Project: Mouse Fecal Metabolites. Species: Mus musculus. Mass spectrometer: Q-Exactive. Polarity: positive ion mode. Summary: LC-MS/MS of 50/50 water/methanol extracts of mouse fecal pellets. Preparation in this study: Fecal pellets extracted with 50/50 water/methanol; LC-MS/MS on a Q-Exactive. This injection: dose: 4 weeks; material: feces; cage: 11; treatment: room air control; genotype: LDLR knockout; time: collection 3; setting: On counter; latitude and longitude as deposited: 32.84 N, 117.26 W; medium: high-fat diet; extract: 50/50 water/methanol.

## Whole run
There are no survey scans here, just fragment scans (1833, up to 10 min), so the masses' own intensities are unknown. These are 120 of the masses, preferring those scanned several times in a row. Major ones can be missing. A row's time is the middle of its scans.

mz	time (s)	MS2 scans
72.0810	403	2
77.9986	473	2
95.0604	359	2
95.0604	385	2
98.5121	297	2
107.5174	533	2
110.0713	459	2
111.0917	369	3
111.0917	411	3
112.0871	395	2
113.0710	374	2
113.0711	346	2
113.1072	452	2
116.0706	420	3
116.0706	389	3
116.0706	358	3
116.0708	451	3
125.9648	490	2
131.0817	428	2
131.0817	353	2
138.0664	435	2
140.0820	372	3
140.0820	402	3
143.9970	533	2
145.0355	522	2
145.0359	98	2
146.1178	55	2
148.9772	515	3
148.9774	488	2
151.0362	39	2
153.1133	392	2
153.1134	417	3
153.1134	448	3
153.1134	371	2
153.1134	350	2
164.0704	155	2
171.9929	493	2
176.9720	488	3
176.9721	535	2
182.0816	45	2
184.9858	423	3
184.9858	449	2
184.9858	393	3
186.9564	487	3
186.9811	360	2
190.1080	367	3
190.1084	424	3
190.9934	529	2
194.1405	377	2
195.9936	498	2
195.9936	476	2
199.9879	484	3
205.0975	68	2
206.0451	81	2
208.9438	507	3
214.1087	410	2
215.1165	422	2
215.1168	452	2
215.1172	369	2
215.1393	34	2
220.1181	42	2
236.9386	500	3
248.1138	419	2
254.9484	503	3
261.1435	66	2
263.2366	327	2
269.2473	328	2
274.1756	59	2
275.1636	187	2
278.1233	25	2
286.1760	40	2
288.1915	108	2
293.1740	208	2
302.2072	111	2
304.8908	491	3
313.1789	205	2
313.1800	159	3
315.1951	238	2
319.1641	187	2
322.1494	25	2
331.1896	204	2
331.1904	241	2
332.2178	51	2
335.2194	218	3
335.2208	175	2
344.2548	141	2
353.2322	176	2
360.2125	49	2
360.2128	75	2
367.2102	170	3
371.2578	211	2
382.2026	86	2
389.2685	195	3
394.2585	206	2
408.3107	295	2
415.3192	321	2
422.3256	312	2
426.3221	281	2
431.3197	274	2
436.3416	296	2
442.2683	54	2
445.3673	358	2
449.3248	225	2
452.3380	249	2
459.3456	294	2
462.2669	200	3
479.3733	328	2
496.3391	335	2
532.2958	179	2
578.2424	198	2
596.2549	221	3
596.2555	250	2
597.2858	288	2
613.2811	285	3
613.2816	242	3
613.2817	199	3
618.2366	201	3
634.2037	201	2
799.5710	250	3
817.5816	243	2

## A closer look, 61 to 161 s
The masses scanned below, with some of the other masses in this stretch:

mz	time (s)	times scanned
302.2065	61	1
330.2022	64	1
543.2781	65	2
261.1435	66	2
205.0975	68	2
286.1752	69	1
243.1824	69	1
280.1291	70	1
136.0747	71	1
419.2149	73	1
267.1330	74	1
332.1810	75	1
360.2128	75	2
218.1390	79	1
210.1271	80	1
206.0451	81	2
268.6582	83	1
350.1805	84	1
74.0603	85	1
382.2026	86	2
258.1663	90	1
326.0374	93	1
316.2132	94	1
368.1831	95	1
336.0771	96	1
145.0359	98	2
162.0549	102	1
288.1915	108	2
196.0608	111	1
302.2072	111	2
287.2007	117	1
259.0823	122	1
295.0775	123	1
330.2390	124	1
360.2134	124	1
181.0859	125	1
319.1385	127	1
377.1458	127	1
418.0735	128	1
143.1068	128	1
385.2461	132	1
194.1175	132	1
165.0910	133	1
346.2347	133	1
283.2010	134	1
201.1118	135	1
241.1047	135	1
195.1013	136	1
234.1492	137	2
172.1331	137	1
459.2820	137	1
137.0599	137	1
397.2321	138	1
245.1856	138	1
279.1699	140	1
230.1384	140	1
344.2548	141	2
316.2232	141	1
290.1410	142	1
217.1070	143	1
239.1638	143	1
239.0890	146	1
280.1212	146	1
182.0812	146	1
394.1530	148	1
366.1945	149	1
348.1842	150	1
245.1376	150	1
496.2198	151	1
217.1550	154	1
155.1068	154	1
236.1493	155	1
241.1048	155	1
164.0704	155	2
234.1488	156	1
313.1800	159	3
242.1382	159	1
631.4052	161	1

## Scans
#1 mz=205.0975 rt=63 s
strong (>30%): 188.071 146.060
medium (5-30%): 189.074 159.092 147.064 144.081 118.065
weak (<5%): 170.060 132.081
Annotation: Neutral formula C11H12N2O2 ([M+H]+); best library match Tryptophan, SMILES NC(Cc1c[nH]c2ccccc12)C(=O)O. Ambiguous: O=C(O)CNCc1c[nH]c2ccccc12 fits too. Belongs to Indoles and derivatives.
Peak assignments:
118.065 C8H8N+ loss of C3H5NO2
132.081 C9H10N+ loss of C2H3NO2
144.081 C10H10N+ loss of CH3NO2
146.060 C9H8NO+ loss of C2H5NO
159.092 C10H11N2+ loss of CH2O2
170.060 C11H8NO+ loss of H2O + NH3
188.071 C11H10NO2+ loss of NH3

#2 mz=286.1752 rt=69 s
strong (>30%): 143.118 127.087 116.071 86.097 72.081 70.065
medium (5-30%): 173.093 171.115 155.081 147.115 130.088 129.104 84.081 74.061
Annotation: Likely formula C13H23N3O4 ([M+H]+, ion C13H24N3O4+). Class: Carboxylic acids and derivatives.
Peak assignments:
70.065 C4H8N+
72.081 C4H10N+
74.061 C3H8NO+
84.081 C5H10N+
86.097 C5H12N+
116.071 C5H10NO2+ loss of C8H14N2O2
127.087 C6H11N2O+ loss of C7H13NO3
143.118 C7H15N2O+ loss of C6H9NO3
155.081 C7H11N2O2+ loss of C6H13NO2
173.093 C7H13N2O3+ loss of C6H11NO

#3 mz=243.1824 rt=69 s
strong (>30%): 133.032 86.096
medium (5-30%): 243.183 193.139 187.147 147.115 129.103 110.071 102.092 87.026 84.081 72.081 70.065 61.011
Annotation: By mass alone: 86.096 C5H12N+, 84.081 C5H10N+, 72.081 C4H10N+, 70.065 C4H8N+. Possible markers: 86.096 (leucine or isoleucine immonium), 84.081 (lysine or pipecolate immonium), 70.065 (proline immonium).

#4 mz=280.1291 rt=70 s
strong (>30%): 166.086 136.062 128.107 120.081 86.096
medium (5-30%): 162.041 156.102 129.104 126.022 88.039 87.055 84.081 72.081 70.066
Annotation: Likely formula C13H17N3O4 ([M+H]+, ion C13H18N3O4+). Class: Carboxylic acids and derivatives.
Candidates for C13H17N3O4 [M+H]+, with the chance of each:
Gly-Gly-Phe, NCC(=O)NCC(=O)NC(Cc1ccccc1)C(=O)O: 0.24
not listed: 0.76
Peak assignments:
70.066 C4H8N+
72.081 C4H10N+
84.081 C5H10N+ loss of C8H8N2O4
86.096 C5H12N+ loss of C8H6N2O4
87.055 C3H7N2O+ loss of C10H11NO3
88.039 C3H6NO2+ loss of C10H12N2O2
120.081 C8H10N+ loss of C5H8N2O4
128.107 C7H14NO+ loss of C6H4N2O3
156.102 C8H14NO2+ loss of C5H4N2O2
166.086 C9H12NO2+ loss of C4H6N2O2

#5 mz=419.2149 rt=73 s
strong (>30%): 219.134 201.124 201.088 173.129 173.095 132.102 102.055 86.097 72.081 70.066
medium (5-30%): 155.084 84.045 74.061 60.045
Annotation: Likely formula C17H30N4O8 ([M+H]+, ion C17H31N4O8+). Class: Polypeptides.
Peak assignments:
60.045 C2H6NO+
70.066 C4H8N+
72.081 C4H10N+
74.061 C3H8NO+
84.045 C4H6NO+
86.097 C5H12N+
102.055 C4H8NO2+
132.102 C6H14NO2+
173.129 C8H17N2O2+
201.088 C8H13N2O4+
201.124 C9H17N2O3+
219.134 C9H19N2O4+

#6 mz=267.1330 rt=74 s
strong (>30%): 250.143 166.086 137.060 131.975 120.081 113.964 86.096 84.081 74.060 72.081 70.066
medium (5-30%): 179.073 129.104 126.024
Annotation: Tentative: H-Thr-Phe-OH (C13H18N2O4, [M+H]+), c1ccc(CC(NC(=O)C(N)C(C)O)C(=O)O)cc1, or a close isomer. Belongs to Carboxylic acids and derivatives.
Peak assignments:
70.066 C4H8N+ loss of C9H11NO4
72.081 C4H10N+ loss of C9H9NO4
74.060 C3H8NO+ loss of C10H11NO3
84.081 C5H10N+ loss of C8H9NO4
86.096 C5H12N+ loss of C8H7NO4
120.081 C8H10N+ loss of C5H9NO4
137.060 C8H9O2+ loss of C5H10N2O2
166.086 C9H12NO2+ loss of C4H7NO2

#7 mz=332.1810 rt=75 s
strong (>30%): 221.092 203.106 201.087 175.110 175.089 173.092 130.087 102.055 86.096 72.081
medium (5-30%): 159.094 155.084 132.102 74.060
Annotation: Likely formula C14H25N3O6 ([M+H]+, ion C14H26N3O6+).
Peak assignments:
72.081 C4H10N+
74.060 C3H8NO+
86.096 C5H12N+
102.055 C4H8NO2+
130.087 C6H12NO2+
132.102 C6H14NO2+
173.092 C7H13N2O3+ loss of C7H13NO3
201.087 C8H13N2O4+ loss of C6H13NO2
203.106 C13H15O2+
221.092 C11H13N2O3+

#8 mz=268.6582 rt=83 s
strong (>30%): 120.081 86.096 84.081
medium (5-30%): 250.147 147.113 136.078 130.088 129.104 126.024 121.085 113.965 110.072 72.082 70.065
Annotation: Not annotated.

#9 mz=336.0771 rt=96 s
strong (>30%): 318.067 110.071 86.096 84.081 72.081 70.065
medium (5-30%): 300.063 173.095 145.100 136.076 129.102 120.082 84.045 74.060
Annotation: Ranked ion formulas (unconfirmed): C11H19N3O5PS+, score 0.21. Neutral losses: H2O to 318.067. By mass alone: 86.096 C5H12N+, 84.081 C5H10N+, 84.045 C4H6NO+, 74.060 C3H8NO+, 72.081 C4H10N+, 70.065 C4H8N+. Possible markers: 86.096 (leucine or isoleucine immonium), 84.081 (lysine or pipecolate immonium), 84.045 (glutamate or glutamine fragment).

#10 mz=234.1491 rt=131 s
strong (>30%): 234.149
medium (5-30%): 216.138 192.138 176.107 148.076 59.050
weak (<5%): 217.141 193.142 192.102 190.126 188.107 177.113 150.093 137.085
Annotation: The ion is C14H20NO2+.
Peak assignments:
59.050 C3H7O+ loss of C11H13NO
148.076 C9H10NO+ loss of C5H10O
176.107 C11H14NO+ loss of C3H6O
188.107 C12H14NO+ loss of C2H6O
192.102 C11H14NO2+ loss of C3H6
192.138 C12H18NO+ loss of C2H2O
216.138 C14H18NO+ loss of H2O
234.149 precursor

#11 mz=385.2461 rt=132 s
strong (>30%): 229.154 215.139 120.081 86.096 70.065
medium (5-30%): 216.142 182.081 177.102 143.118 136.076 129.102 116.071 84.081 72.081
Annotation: Likely formula C18H32N4O5 ([M+H]+, ion C18H33N4O5+). Class: Polypeptides.
Peak assignments:
70.065 C4H8N+
72.081 C4H10N+
84.081 C5H10N+
86.096 C5H12N+
116.071 C5H10NO2+
120.081 C8H10N+
129.102 C6H13N2O+
136.076 C8H10NO+
143.118 C7H15N2O+
177.102 C10H13N2O+
182.081 C9H12NO3+
215.139 C10H19N2O3+ loss of C8H14N2O2
229.154 C11H21N2O3+ loss of C7H12N2O2

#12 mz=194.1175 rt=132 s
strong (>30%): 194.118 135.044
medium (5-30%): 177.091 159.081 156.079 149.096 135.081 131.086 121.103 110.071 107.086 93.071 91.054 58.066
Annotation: The ion is C11H16NO2+.
Peak assignments:
58.066 C3H8N+ loss of C8H8O2
91.054 C7H7+ loss of C4H9NO2
93.071 C7H9+ loss of C4H7NO2
107.086 C8H11+ loss of C3H5NO2
131.086 C10H11+ loss of CH5NO2
135.044 C8H7O2+ loss of C3H9N
135.081 C9H11O+ loss of C2H5NO
149.096 C10H13O+ loss of CH3NO
159.081 C11H11O+ loss of H2O + NH3
177.091 C11H13O2+ loss of NH3
194.118 precursor

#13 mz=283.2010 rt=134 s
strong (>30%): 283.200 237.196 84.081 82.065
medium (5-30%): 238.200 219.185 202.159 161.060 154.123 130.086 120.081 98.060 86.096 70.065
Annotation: The ion is C15H27N2O3+. Class: Carboxylic acids and derivatives.
Peak assignments:
70.065 C4H8N+
82.065 C5H8N+
84.081 C5H10N+ loss of C10H17NO3
86.096 C5H12N+ loss of C10H15NO3
98.060 C5H8NO+ loss of C10H19NO2
120.081 C8H10N+ loss of C7H17NO3
130.086 C6H12NO2+ loss of C9H15NO
154.123 C9H16NO+ loss of C6H11NO2
202.159 C14H20N+
219.185 C14H23N2+ loss of CH2O2 + H2O
237.196 C14H25N2O+ loss of CH2O2
283.200 precursor

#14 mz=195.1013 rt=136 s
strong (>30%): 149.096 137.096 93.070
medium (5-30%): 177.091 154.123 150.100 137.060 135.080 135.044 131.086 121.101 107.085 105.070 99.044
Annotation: The ion is C11H15O3+.
Peak assignments:
93.070 C7H9+ loss of C4H6O3
99.044 C5H7O2+ loss of C6H8O
105.070 C8H9+ loss of C3H6O3
107.085 C8H11+ loss of C3H4O3
131.086 C10H11+ loss of CH2O2 + H2O
135.044 C8H7O2+ loss of C3H8O
135.080 C9H11O+ loss of C2H4O2
137.060 C8H9O2+ loss of C3H6O
137.096 C9H13O+ loss of C2H2O2
149.096 C10H13O+ loss of CH2O2
177.091 C11H13O2+ loss of H2O

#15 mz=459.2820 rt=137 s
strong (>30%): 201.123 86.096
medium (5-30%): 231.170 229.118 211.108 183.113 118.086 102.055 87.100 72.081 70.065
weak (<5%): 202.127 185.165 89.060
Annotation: Likely formula C21H38N4O7 ([M+H]+, ion C21H39N4O7+). Class: Polypeptides.
Candidates for C21H38N4O7 [M+H]+, with the chance of each:
CC(C)CC(NC(=O)C(NC(=O)C(N)CCC(=O)O)C(C)C)C(=O)NC(C(=O)O)C(C)C (in silico): 0.16
not listed: 0.84
Peak assignments:
70.065 C4H8N+
72.081 C4H10N+
86.096 C5H12N+
89.060 C4H9O2+
102.055 C4H8NO2+
118.086 C5H12NO2+
183.113 C9H15N2O2+
185.165 C10H21N2O+
201.123 C9H17N2O3+
211.108 C10H15N2O3+
229.118 C10H17N2O4+
231.170 C11H23N2O3+

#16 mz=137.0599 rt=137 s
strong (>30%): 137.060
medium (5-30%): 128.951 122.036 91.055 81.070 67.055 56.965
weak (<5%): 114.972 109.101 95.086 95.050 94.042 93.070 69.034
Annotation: The ion is C8H9O2+.
Peak assignments:
67.055 C5H7+ loss of C3H2O2
69.034 C4H5O+ loss of C4H4O
81.070 C6H9+ loss of C2O2
91.055 C7H7+ loss of CH2O2
93.070 C7H9+ loss of CO2
95.050 C6H7O+ loss of C2H2O
137.060 precursor

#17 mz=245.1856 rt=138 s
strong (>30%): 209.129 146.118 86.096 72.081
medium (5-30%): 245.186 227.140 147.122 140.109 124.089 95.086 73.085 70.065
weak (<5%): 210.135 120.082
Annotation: Likely formula C12H24N2O3 ([M+H]+, ion C12H25N2O3+). Class: Carboxylic acids and derivatives.
Peak assignments:
70.065 C4H8N+ loss of C8H17NO3
72.081 C4H10N+ loss of C8H15NO3
86.096 C5H12N+ loss of C7H13NO3
95.086 C7H11+ loss of C5H14N2O3
146.118 C7H16NO2+ loss of C5H9NO
245.186 precursor

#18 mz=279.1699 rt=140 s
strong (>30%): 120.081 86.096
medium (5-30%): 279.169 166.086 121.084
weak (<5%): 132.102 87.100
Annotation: H-Phe-Leu-OH, C15H22N2O3, [M+H]+, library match (level 2). SMILES CC(C)CC(NC(=O)C(N)Cc1ccccc1)C(=O)O Alternative with the same formula: Phenylalanylisoleucine (CCC(C)C(NC(=O)C(N)Cc1ccccc1)C(=O)O). Compound class: Carboxylic acids and derivatives.
Peak assignments:
86.096 C5H12N+ loss of C10H11NO3
120.081 C8H10N+ loss of C7H13NO3
132.102 C6H14NO2+ loss of C9H9NO
279.169 precursor

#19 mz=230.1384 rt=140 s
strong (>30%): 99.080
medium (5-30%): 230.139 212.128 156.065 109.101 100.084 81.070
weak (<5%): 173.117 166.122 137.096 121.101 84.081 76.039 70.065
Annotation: The ion is C11H20NO4+. Class: Carboxylic acids and derivatives.
Peak assignments:
76.039 C2H6NO2+ loss of C9H14O2
81.070 C6H9+ loss of C5H11NO4
84.081 C5H10N+ loss of C6H10O4
99.080 C6H11O+ loss of C5H9NO3
109.101 C8H13+ loss of C3H7NO4
156.065 C7H10NO3+ loss of C4H10O
166.122 C10H16NO+ loss of CH2O2 + H2O
173.117 C9H17O3+ loss of C2H3NO
212.128 C11H18NO3+ loss of H2O
230.139 precursor

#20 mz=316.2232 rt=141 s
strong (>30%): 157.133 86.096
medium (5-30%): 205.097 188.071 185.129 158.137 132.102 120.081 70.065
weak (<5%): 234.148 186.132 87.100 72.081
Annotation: Likely formula C15H29N3O4 ([M+H]+, ion C15H30N3O4+).
Candidates for C15H29N3O4 [M+H]+, with the chance of each:
Ala-Ile-Ile, CCC(C)C(NC(=O)C(NC(=O)C(C)N)C(C)CC)C(=O)O: 0.08
Ala-Ile-Leu, CCC(C)C(NC(=O)C(C)N)C(=O)NC(CC(C)C)C(=O)O: 0.06
Ala-Leu-Ile, CCC(C)C(NC(=O)C(CC(C)C)NC(=O)C(C)N)C(=O)O: 0.05
Ala-Leu-Leu, CC(C)CC(NC(=O)C(CC(C)C)NC(=O)C(C)N)C(=O)O: 0.03
not listed: 0.78
Peak assignments:
70.065 C4H8N+
72.081 C4H10N+
86.096 C5H12N+
120.081 C8H10N+
132.102 C6H14NO2+ loss of C9H16N2O2
157.133 C8H17N2O+ loss of C7H13NO3
185.129 C9H17N2O2+ loss of C6H13NO2

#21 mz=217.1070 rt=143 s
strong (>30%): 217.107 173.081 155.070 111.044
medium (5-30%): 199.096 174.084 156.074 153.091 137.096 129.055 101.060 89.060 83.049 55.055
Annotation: The ion is C10H17O5+.
Peak assignments:
55.055 C4H7+ loss of C6H10O5
83.049 C5H7O+ loss of C5H10O4
89.060 C4H9O2+ loss of C6H8O3
101.060 C5H9O2+ loss of C5H8O3
111.044 C6H7O2+ loss of C4H10O3
129.055 C6H9O3+ loss of C4H8O2
137.096 C9H13O+ loss of CH4O4
153.091 C9H13O2+ loss of CH2O2 + H2O
155.070 C8H11O3+ loss of C2H6O2
173.081 C8H13O4+ loss of C2H4O
199.096 C10H15O4+ loss of H2O
217.107 precursor

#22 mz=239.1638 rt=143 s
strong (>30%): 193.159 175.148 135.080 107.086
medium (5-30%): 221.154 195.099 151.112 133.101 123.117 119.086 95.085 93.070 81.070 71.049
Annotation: The ion is C14H23O3+.
Peak assignments:
71.049 C4H7O+ loss of C10H16O2
81.070 C6H9+ loss of C8H14O3
93.070 C7H9+ loss of C7H14O3
95.085 C7H11+ loss of C7H12O3
107.086 C8H11+ loss of C6H12O3
119.086 C9H11+ loss of C5H12O3
123.117 C9H15+ loss of C5H8O3
133.101 C10H13+ loss of C4H10O3
135.080 C9H11O+ loss of C5H12O2
151.112 C10H15O+ loss of C4H8O2
175.148 C13H19+ loss of CH2O2 + H2O
193.159 C13H21O+ loss of CH2O2
221.154 C14H21O2+ loss of H2O

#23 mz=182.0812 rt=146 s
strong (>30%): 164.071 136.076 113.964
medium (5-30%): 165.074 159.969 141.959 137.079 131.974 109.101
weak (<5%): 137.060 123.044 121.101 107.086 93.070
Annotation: Likely formula C9H11NO3 ([M+H]+, ion C9H12NO3+).
Peak assignments:
136.076 C8H10NO+ loss of CH2O2
164.071 C9H10NO2+ loss of H2O

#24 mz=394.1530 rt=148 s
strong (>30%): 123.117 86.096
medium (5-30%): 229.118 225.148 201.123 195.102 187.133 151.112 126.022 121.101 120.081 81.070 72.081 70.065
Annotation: By mass alone: 123.117 C9H15+, 120.081 C8H10N+, 86.096 C5H12N+, 81.070 C6H9+, 72.081 C4H10N+, 70.065 C4H8N+. Possible markers: 120.081 (phenylalanine immonium), 86.096 (leucine or isoleucine immonium).

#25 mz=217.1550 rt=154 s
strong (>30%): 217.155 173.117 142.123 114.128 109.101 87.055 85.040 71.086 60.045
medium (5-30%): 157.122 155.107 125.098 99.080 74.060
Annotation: Tentative composition C10H21N2O3+.
Peak assignments:
60.045 C2H6NO+ loss of C8H15NO2
71.086 C5H11+ loss of C5H10N2O3
74.060 C3H8NO+ loss of C7H13NO2
85.040 C3H5N2O+ loss of C7H16O2
87.055 C3H7N2O+ loss of C7H14O2
99.080 C6H11O+ loss of C4H10N2O2
109.101 C8H13+ loss of C2H8N2O3
114.128 C7H16N+ loss of C3H5NO3
142.123 C8H16NO+ loss of C2H5NO2
155.107 C9H15O2+ loss of CH6N2O
157.122 C9H17O2+ loss of CH4N2O
173.117 C9H17O3+ loss of CH4N2
217.155 precursor

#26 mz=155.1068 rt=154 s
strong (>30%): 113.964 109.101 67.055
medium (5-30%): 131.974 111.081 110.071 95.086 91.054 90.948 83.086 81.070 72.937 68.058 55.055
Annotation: Likely formula C9H14O2 ([M+H]+, ion C9H15O2+).
Peak assignments:
55.055 C4H7+ loss of C5H8O2
67.055 C5H7+ loss of C4H8O2
81.070 C6H9+ loss of C3H6O2
83.086 C6H11+ loss of C3H4O2
91.054 C7H7+
95.086 C7H11+ loss of C2H4O2
109.101 C8H13+ loss of CH2O2
111.081 C7H11O+ loss of C2H4O

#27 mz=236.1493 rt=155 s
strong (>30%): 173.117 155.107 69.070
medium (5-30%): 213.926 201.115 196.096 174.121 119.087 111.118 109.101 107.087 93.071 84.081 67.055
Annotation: Likely formula C10H18O5 ([M+NH4]+, ion C10H22NO5+).
Candidates for C10H18O5 [M+NH4]+, with the chance of each:
2-Hydroxydecanedioic acid, O=C(O)CCCCCCCC(O)C(=O)O: 0.24
not listed: 0.76
Peak assignments:
67.055 C5H7+
69.070 C5H9+ loss of C5H13NO5
93.071 C7H9+
107.087 C8H11+
109.101 C8H13+
111.118 C8H15+ loss of C2H7NO5
155.107 C9H15O2+
173.117 C9H17O3+ loss of CH5NO2

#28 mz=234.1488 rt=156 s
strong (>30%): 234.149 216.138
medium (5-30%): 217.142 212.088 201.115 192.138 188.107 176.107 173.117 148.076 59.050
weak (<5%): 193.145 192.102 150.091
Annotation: The ion is C14H20NO2+.
Peak assignments:
59.050 C3H7O+ loss of C11H13NO
148.076 C9H10NO+ loss of C5H10O
150.091 C9H12NO+ loss of C5H8O
176.107 C11H14NO+ loss of C3H6O
188.107 C12H14NO+ loss of C2H6O
192.102 C11H14NO2+ loss of C3H6
192.138 C12H18NO+ loss of C2H2O
216.138 C14H18NO+ loss of H2O
234.149 precursor

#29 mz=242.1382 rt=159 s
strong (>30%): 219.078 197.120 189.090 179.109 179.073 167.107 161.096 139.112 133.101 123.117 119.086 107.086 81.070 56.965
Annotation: The ion is C12H20NO4+. Class: Carboxylic acids and derivatives.
Peak assignments:
81.070 C6H9+ loss of C6H11NO4
107.086 C8H11+ loss of C4H9NO4
119.086 C9H11+ loss of C3H9NO4
123.117 C9H15+ loss of C3H5NO4
133.101 C10H13+ loss of C2H7NO4
139.112 C9H15O+ loss of C3H5NO3
161.096 C11H13O+
167.107 C10H15O2+ loss of C2H5NO2
189.090 C12H13O2+ loss of 2 H2O + NH3

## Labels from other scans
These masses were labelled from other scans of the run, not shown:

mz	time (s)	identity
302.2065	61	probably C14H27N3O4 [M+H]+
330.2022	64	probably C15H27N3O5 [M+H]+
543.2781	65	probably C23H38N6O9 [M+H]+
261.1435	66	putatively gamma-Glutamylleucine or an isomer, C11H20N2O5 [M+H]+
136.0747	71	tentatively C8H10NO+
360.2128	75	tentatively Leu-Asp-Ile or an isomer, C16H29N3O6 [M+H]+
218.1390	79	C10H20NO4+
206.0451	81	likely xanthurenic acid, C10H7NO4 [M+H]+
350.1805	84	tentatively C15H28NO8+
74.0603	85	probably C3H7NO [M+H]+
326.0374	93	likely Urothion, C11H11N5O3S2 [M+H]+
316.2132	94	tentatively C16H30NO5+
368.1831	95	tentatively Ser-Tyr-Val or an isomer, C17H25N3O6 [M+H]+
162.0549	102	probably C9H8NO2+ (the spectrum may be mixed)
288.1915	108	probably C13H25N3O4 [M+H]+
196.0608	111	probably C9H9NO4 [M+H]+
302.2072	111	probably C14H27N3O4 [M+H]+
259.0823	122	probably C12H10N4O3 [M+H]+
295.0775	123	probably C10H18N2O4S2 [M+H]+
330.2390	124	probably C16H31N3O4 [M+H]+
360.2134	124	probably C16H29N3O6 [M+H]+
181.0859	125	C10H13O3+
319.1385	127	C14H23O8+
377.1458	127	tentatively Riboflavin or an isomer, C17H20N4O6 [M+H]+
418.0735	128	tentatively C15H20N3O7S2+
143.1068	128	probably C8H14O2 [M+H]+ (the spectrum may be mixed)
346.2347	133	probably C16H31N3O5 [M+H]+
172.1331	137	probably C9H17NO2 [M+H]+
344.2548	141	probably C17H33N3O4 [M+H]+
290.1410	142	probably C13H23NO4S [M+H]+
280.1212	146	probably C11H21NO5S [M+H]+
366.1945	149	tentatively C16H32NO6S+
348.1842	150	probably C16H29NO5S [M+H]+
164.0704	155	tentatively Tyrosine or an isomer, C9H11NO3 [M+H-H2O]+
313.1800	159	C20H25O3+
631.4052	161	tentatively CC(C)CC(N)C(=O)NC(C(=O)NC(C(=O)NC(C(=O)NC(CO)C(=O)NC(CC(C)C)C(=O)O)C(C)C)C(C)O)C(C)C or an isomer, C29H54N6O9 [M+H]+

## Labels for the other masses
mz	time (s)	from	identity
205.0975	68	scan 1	putatively Tryptophan or an isomer, C11H12N2O2 [M+H]+
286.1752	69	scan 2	probably C13H23N3O4 [M+H]+
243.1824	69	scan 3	unassigned
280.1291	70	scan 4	probably C13H17N3O4 [M+H]+
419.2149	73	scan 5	probably C17H30N4O8 [M+H]+
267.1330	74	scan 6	tentatively H-Thr-Phe-OH or an isomer, C13H18N2O4 [M+H]+
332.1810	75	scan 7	probably C14H25N3O6 [M+H]+
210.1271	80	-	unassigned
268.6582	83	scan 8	unassigned
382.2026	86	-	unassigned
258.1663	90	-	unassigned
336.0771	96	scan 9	unassigned
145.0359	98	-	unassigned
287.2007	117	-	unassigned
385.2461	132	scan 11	probably C18H32N4O5 [M+H]+
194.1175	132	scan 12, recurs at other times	C11H16NO2+ (perhaps background, or a peak's tail)
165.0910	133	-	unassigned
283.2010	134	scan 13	C15H27N2O3+
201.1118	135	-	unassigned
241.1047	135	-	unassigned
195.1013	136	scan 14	C11H15O3+
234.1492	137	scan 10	C14H20NO2+
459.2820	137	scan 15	probably C21H38N4O7 [M+H]+
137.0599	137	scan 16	C8H9O2+
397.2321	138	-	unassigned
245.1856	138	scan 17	probably C12H24N2O3 [M+H]+
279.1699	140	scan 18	putatively H-Phe-Leu-OH or an isomer, C15H22N2O3 [M+H]+
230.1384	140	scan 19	C11H20NO4+
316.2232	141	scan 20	probably C15H29N3O4 [M+H]+
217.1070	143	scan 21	C10H17O5+
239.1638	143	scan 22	C14H23O3+
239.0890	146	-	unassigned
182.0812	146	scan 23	probably C9H11NO3 [M+H]+
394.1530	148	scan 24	unassigned
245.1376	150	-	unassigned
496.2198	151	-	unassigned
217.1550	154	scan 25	tentatively C10H21N2O3+
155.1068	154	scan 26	probably C9H14O2 [M+H]+
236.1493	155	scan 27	probably C10H18O5 [M+NH4]+
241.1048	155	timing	probably [M+Na]+ of the molecule that gives 236.1493 (C10H18O5)
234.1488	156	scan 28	C14H20NO2+
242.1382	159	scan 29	C12H20NO4+

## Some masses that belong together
- At 155 s, 2 masses probably come from one molecule, C10H18O5: 236.1493 [M+NH4]+ and 241.1048 [M+Na]+.